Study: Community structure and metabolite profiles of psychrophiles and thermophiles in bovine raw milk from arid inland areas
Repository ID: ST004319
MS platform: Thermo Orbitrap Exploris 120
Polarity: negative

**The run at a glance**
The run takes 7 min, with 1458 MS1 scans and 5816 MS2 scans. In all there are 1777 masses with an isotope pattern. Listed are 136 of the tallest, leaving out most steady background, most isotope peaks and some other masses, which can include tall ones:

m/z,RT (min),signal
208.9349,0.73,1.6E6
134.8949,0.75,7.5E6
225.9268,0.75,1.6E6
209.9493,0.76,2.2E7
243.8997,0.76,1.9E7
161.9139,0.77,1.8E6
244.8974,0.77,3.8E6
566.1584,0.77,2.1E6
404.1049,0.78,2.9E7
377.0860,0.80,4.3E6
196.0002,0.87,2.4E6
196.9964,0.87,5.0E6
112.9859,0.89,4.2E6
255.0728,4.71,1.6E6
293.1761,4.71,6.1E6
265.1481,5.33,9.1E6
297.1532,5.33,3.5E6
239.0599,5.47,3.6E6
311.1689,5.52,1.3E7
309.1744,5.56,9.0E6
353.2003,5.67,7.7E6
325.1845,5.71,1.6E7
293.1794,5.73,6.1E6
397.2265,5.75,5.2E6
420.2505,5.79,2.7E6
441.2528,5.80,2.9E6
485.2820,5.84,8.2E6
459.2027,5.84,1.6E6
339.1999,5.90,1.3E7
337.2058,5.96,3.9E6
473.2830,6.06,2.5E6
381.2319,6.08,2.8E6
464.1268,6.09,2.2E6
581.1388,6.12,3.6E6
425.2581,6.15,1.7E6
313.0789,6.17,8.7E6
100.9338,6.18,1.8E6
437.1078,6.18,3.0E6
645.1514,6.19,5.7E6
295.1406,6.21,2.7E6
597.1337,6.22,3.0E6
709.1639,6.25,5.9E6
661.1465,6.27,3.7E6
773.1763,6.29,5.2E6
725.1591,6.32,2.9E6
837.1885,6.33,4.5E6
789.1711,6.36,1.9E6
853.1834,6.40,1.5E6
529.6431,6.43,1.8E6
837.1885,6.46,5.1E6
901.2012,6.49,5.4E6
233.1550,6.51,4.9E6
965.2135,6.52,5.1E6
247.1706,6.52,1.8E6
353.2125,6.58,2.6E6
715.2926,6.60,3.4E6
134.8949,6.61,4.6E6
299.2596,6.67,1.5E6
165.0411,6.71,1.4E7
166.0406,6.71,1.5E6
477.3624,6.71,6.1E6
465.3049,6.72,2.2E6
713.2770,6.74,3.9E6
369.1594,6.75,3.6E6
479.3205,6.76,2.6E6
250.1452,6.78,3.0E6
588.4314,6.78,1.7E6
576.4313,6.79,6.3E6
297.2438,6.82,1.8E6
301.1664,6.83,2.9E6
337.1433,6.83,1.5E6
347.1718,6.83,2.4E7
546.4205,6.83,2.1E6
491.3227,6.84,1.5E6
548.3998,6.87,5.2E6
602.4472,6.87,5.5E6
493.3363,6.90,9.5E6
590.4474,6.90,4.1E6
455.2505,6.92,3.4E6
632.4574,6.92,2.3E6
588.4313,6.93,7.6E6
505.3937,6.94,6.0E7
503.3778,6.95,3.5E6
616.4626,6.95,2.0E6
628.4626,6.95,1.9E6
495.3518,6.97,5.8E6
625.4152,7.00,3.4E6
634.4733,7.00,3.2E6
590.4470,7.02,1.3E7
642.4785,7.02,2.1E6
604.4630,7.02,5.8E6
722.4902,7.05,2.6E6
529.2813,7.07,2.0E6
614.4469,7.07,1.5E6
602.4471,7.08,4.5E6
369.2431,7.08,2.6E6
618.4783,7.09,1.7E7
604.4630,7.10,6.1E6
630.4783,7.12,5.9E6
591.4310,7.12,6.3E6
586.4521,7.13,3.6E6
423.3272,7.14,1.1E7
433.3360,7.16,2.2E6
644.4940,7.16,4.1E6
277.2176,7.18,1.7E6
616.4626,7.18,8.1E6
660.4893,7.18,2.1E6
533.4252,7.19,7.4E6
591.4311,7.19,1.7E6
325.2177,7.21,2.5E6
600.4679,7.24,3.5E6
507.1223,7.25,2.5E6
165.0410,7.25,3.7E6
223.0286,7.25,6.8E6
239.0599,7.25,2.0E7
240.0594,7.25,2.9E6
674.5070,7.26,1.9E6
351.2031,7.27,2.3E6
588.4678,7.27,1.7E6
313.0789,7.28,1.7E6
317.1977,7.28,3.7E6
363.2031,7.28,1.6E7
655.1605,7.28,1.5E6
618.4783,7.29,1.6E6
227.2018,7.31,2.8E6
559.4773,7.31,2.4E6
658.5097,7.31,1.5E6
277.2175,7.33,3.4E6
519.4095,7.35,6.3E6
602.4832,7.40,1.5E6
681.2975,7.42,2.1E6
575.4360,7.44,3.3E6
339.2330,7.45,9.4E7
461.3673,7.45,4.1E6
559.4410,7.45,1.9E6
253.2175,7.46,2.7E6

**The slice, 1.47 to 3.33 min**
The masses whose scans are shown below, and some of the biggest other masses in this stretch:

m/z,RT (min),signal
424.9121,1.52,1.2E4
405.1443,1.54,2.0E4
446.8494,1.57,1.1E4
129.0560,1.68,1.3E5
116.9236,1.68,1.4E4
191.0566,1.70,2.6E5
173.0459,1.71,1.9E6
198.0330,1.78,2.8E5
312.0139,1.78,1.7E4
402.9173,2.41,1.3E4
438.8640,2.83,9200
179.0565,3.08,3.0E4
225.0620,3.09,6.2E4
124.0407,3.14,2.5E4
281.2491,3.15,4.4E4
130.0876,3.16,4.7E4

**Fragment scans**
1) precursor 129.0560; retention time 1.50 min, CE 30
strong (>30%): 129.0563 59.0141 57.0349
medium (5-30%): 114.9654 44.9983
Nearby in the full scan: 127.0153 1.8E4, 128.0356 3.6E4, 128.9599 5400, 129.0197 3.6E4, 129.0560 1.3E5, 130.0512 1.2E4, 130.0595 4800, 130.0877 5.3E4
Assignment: Ion C6H9O3-, likely [M-H]- of C6H10O3; structure open.
Structure candidates for C6H10O3 [M-H]-, most likely first:
4-Acetylbutyric acid, CC(=O)CCCC(=O)O, p=0.24
Mevalolactone, CC1(O)CCOC(=O)C1, p=0.18
other, p=0.58
Peak formulas, by exact mass:
44.9983 CHO2- (loss of C5H8O)
57.0349 C3H5O- (loss of C3H4O2)
59.0141 C2H3O2- (loss of C4H6O)
129.0563 C6H9O3- precursor

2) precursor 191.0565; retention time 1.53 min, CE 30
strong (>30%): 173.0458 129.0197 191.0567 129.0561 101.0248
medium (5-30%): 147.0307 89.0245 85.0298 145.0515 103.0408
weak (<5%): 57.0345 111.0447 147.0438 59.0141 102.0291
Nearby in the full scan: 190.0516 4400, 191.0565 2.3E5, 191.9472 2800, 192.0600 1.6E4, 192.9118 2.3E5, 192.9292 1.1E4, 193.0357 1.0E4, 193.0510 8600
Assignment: Composition C7H11O6-; not identified further.
Peak formulas, by exact mass:
57.0345 C3H5O- (loss of C4H6O5)
85.0298 C4H5O2- (loss of C3H6O4)
89.0245 C3H5O3- (loss of C4H6O3)
101.0248 C4H5O3- (loss of C3H6O3)
103.0408 C4H7O3- (loss of C3H4O3)
111.0447 C6H7O2- (loss of CH4O4)
129.0197 C5H5O4- (loss of C2H6O2)
129.0561 C6H9O3- (loss of CH2O3)
145.0515 C6H9O4- (loss of CH2O2)
147.0307 C5H7O5- (loss of C2H4O)
173.0458 C7H9O5- (loss of H2O)
191.0567 C7H11O6- precursor

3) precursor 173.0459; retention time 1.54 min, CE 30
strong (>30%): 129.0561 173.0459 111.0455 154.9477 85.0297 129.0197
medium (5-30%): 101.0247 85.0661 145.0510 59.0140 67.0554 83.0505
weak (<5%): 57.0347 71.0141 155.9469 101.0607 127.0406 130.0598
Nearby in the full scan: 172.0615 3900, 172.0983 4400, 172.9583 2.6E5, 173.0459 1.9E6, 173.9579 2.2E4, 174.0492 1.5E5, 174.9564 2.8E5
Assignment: Ion C7H9O5-, likely [M-H]- of C7H10O5; structure open.
Structure candidates for C7H10O5 [M-H]-, most likely first:
2-Oxoheptanedioic acid, O=C(O)CCCCC(=O)C(=O)O, p=0.30
C=C(C(=O)O)C(O)CCC(=O)O (in silico), p=0.05
2-(2-oxoethyl)pentanedioic acid, O=CCC(CCC(=O)O)C(=O)O, p=0.04
O=C(O)CCC1OC(=O)CC1O (in silico), p=0.03
other, p=0.58
Peak formulas, by exact mass:
59.0140 C2H3O2- (loss of C5H6O3)
67.0554 C5H7- (loss of C2H2O5)
83.0505 C5H7O- (loss of C2H2O4)
85.0297 C4H5O2- (loss of C3H4O3)
85.0661 C5H9O- (loss of C2O4)
101.0247 C4H5O3- (loss of C3H4O2)
111.0455 C6H7O2- (loss of CH2O3)
129.0197 C5H5O4- (loss of C2H4O)
129.0561 C6H9O3- (loss of CO2)
145.0510 C6H9O4- (loss of CO)
173.0459 C7H9O5- precursor

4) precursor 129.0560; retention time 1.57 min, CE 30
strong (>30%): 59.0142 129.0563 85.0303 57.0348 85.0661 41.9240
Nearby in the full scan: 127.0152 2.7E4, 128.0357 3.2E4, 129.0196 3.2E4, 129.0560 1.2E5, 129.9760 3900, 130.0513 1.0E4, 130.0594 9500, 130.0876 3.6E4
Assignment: Ion C6H9O3-, likely [M-H]- of C6H10O3; structure open.
Structure candidates for C6H10O3 [M-H]-, most likely first:
Mevalolactone, CC1(O)CCOC(=O)C1, p=0.10
4-Acetylbutyric acid, CC(=O)CCCC(=O)O, p=0.05
other, p=0.85
Peak formulas, by exact mass:
57.0348 C3H5O- (loss of C3H4O2)
59.0142 C2H3O2- (loss of C4H6O)
85.0303 C4H5O2- (loss of C2H4O)
85.0661 C5H9O- (loss of CO2)
129.0563 C6H9O3- precursor

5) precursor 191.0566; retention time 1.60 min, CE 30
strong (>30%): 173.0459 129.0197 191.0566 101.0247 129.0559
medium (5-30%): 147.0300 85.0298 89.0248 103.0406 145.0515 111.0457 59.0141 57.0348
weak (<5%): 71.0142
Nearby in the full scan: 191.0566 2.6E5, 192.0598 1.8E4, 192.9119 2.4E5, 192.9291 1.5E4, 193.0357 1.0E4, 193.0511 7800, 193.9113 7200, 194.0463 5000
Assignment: Composition C7H11O6-; not identified further.
Peak formulas, by exact mass:
57.0348 C3H5O- (loss of C4H6O5)
59.0141 C2H3O2- (loss of C5H8O4)
85.0298 C4H5O2- (loss of C3H6O4)
89.0248 C3H5O3- (loss of C4H6O3)
101.0247 C4H5O3- (loss of C3H6O3)
103.0406 C4H7O3- (loss of C3H4O3)
111.0457 C6H7O2- (loss of CH4O4)
129.0197 C5H5O4- (loss of C2H6O2)
129.0559 C6H9O3- (loss of CH2O3)
145.0515 C6H9O4- (loss of CH2O2)
147.0300 C5H7O5- (loss of C2H4O)
173.0459 C7H9O5- (loss of H2O)
191.0566 C7H11O6- precursor

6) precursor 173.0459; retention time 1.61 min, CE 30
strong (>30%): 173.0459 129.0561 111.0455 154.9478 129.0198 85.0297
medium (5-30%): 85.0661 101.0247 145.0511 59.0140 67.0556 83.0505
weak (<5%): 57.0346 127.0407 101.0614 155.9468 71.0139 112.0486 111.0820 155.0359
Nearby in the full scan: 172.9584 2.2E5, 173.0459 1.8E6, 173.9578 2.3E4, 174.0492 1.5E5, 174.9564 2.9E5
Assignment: Ion C7H9O5-, likely [M-H]- of C7H10O5; structure open.
Structure candidates for C7H10O5 [M-H]-, most likely first:
2-Oxoheptanedioic acid, O=C(O)CCCCC(=O)C(=O)O, p=0.30
C=C(C(=O)O)C(O)CCC(=O)O (in silico), p=0.05
2-(2-oxoethyl)pentanedioic acid, O=CCC(CCC(=O)O)C(=O)O, p=0.04
O=C(O)CCC1OC(=O)CC1O (in silico), p=0.03
other, p=0.58
Peak formulas, by exact mass:
57.0346 C3H5O- (loss of C4H4O4)
59.0140 C2H3O2- (loss of C5H6O3)
67.0556 C5H7- (loss of C2H2O5)
83.0505 C5H7O- (loss of C2H2O4)
85.0297 C4H5O2- (loss of C3H4O3)
85.0661 C5H9O- (loss of C2O4)
101.0247 C4H5O3- (loss of C3H4O2)
111.0455 C6H7O2- (loss of CH2O3)
129.0198 C5H5O4- (loss of C2H4O)
129.0561 C6H9O3- (loss of CO2)
145.0511 C6H9O4- (loss of CO)
173.0459 C7H9O5- precursor

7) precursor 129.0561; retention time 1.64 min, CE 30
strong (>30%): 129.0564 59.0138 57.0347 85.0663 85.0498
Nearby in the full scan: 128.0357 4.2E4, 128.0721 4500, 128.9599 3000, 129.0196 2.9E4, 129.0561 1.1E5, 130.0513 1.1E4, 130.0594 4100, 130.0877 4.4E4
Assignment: Ion C6H9O3-, likely [M-H]- of C6H10O3; structure open.
Peak formulas, by exact mass:
57.0347 C3H5O- (loss of C3H4O2)
59.0138 C2H3O2- (loss of C4H6O)
85.0663 C5H9O- (loss of CO2)
129.0564 C6H9O3- precursor

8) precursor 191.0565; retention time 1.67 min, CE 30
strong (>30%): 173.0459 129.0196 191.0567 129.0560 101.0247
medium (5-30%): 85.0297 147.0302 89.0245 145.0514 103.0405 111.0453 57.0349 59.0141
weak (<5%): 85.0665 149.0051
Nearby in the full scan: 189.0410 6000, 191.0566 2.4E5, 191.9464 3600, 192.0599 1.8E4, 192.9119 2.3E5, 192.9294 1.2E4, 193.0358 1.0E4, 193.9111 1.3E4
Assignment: Composition C7H11O6-; not identified further.
Peak formulas, by exact mass:
57.0349 C3H5O- (loss of C4H6O5)
59.0141 C2H3O2- (loss of C5H8O4)
85.0297 C4H5O2- (loss of C3H6O4)
89.0245 C3H5O3- (loss of C4H6O3)
101.0247 C4H5O3- (loss of C3H6O3)
103.0405 C4H7O3- (loss of C3H4O3)
111.0453 C6H7O2- (loss of CH4O4)
129.0196 C5H5O4- (loss of C2H6O2)
129.0560 C6H9O3- (loss of CH2O3)
145.0514 C6H9O4- (loss of CH2O2)
147.0302 C5H7O5- (loss of C2H4O)
173.0459 C7H9O5- (loss of H2O)
191.0567 C7H11O6- precursor

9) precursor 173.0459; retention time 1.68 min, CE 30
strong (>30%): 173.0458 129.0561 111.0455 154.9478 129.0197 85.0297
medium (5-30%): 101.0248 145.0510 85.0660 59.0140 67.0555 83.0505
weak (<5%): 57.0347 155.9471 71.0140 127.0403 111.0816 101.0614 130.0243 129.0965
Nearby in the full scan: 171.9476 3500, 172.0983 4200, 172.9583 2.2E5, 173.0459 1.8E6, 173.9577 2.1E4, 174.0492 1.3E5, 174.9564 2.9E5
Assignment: Ion C7H9O5-, likely [M-H]- of C7H10O5; structure open.
Structure candidates for C7H10O5 [M-H]-, most likely first:
2-Oxoheptanedioic acid, O=C(O)CCCCC(=O)C(=O)O, p=0.30
C=C(C(=O)O)C(O)CCC(=O)O (in silico), p=0.05
2-(2-oxoethyl)pentanedioic acid, O=CCC(CCC(=O)O)C(=O)O, p=0.04
O=C(O)CCC1OC(=O)CC1O (in silico), p=0.03
other, p=0.58
Peak formulas, by exact mass:
59.0140 C2H3O2- (loss of C5H6O3)
67.0555 C5H7- (loss of C2H2O5)
83.0505 C5H7O- (loss of C2H2O4)
85.0297 C4H5O2- (loss of C3H4O3)
85.0660 C5H9O- (loss of C2O4)
101.0248 C4H5O3- (loss of C3H4O2)
111.0455 C6H7O2- (loss of CH2O3)
129.0197 C5H5O4- (loss of C2H4O)
129.0561 C6H9O3- (loss of CO2)
145.0510 C6H9O4- (loss of CO)
173.0458 C7H9O5- precursor

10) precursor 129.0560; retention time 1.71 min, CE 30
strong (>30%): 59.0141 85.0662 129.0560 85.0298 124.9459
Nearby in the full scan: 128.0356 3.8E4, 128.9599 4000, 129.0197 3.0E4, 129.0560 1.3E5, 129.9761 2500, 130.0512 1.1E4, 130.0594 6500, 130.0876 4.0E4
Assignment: Ion C6H9O3-, likely [M-H]- of C6H10O3; structure open.
Peak formulas, by exact mass:
59.0141 C2H3O2- (loss of C4H6O)
85.0298 C4H5O2- (loss of C2H4O)
85.0662 C5H9O- (loss of CO2)
129.0560 C6H9O3- precursor

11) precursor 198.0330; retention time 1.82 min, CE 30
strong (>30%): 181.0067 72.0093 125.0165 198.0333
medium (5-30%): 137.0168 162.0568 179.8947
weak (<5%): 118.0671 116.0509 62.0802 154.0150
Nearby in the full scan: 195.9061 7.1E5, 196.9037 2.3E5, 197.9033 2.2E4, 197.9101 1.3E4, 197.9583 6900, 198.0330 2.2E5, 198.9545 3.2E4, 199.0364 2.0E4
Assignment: Composition C9H9ClNO2-; not identified further. Likely class: Carboxylic acids and derivatives.
Peak formulas, by exact mass:
72.0093 C2H2NO2- (loss of C7H7Cl)
116.0509 C8H6N- (loss of CH3ClO2)
118.0671 C8H8N- (loss of CHClO2)
125.0165 C7H6Cl- (loss of C2H3NO2)
137.0168 C8H6Cl- (loss of CH3NO2)
162.0568 C9H8NO2- (loss of HCl)
181.0067 C9H6ClO2- (loss of NH3)
198.0333 C9H9ClNO2- precursor

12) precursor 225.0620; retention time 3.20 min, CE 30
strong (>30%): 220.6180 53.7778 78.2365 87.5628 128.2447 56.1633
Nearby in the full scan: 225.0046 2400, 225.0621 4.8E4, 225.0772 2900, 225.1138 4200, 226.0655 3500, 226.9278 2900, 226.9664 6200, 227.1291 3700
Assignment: Tentative composition C7H13O8-. This scan alone may not settle the call. Much of the strong signal is not assigned to this ion.

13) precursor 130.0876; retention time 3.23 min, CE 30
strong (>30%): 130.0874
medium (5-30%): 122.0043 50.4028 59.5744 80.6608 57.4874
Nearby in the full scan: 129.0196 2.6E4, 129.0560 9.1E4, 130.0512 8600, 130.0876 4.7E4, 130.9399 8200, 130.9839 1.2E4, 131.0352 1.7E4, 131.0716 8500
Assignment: Composition C6H12NO2-; not identified further. This scan alone may not settle the call.

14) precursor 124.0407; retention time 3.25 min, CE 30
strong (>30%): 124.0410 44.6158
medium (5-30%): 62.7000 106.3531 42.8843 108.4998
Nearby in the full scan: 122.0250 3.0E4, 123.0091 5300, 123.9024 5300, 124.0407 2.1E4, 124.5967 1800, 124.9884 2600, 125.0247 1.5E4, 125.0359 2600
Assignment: Composition C6H6NO2-; not identified further. This scan alone may not settle the call. Much of the strong signal is not assigned to this ion.

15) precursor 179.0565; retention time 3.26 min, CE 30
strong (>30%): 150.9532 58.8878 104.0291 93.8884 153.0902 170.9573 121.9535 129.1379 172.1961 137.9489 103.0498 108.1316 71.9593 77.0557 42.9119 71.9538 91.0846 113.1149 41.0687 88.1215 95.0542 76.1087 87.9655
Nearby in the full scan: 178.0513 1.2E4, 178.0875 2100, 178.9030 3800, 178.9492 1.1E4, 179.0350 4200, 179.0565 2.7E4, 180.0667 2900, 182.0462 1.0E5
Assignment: Tentative composition C6H11O6-. Much of the strong signal is not assigned to this ion.

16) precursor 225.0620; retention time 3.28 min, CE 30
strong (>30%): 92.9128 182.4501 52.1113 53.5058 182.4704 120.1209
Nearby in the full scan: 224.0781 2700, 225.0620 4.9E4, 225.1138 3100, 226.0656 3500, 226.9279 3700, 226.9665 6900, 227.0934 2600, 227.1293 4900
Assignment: Tentative composition C7H13O8-. This scan alone may not settle the call. Much of the strong signal is not assigned to this ion.

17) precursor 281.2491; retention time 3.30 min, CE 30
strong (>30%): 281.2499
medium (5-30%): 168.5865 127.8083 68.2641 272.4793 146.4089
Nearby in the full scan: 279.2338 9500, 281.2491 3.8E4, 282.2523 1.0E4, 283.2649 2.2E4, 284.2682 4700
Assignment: Composition C18H33O2-; not identified further. This scan alone may not settle the call.

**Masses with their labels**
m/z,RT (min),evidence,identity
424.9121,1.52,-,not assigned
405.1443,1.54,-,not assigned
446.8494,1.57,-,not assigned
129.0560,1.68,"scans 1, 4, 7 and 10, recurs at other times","probably C6H10O3 [M-H]- (perhaps background, or a peak's tail)"
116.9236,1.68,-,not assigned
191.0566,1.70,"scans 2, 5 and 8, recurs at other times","C7H11O6- (perhaps background, or a peak's tail)"
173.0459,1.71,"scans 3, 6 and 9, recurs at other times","probably C7H10O5 [M-H]- (perhaps background, or a peak's tail)"
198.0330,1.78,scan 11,C9H9ClNO2-
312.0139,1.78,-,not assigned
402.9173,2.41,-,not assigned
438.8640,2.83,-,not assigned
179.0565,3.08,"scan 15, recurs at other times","tentatively C6H11O6- (the spectrum may be mixed) (perhaps background, or a peak's tail)"
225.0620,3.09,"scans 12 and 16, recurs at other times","tentatively C7H13O8- (the spectrum may be mixed) (perhaps background, or a peak's tail)"
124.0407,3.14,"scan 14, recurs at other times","probably C6H6NO2- (the spectrum may be mixed) (perhaps background, or a peak's tail)"
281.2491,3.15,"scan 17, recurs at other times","probably C18H33O2- (perhaps background, or a peak's tail)"
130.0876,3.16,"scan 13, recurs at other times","probably C6H12NO2- (perhaps background, or a peak's tail)"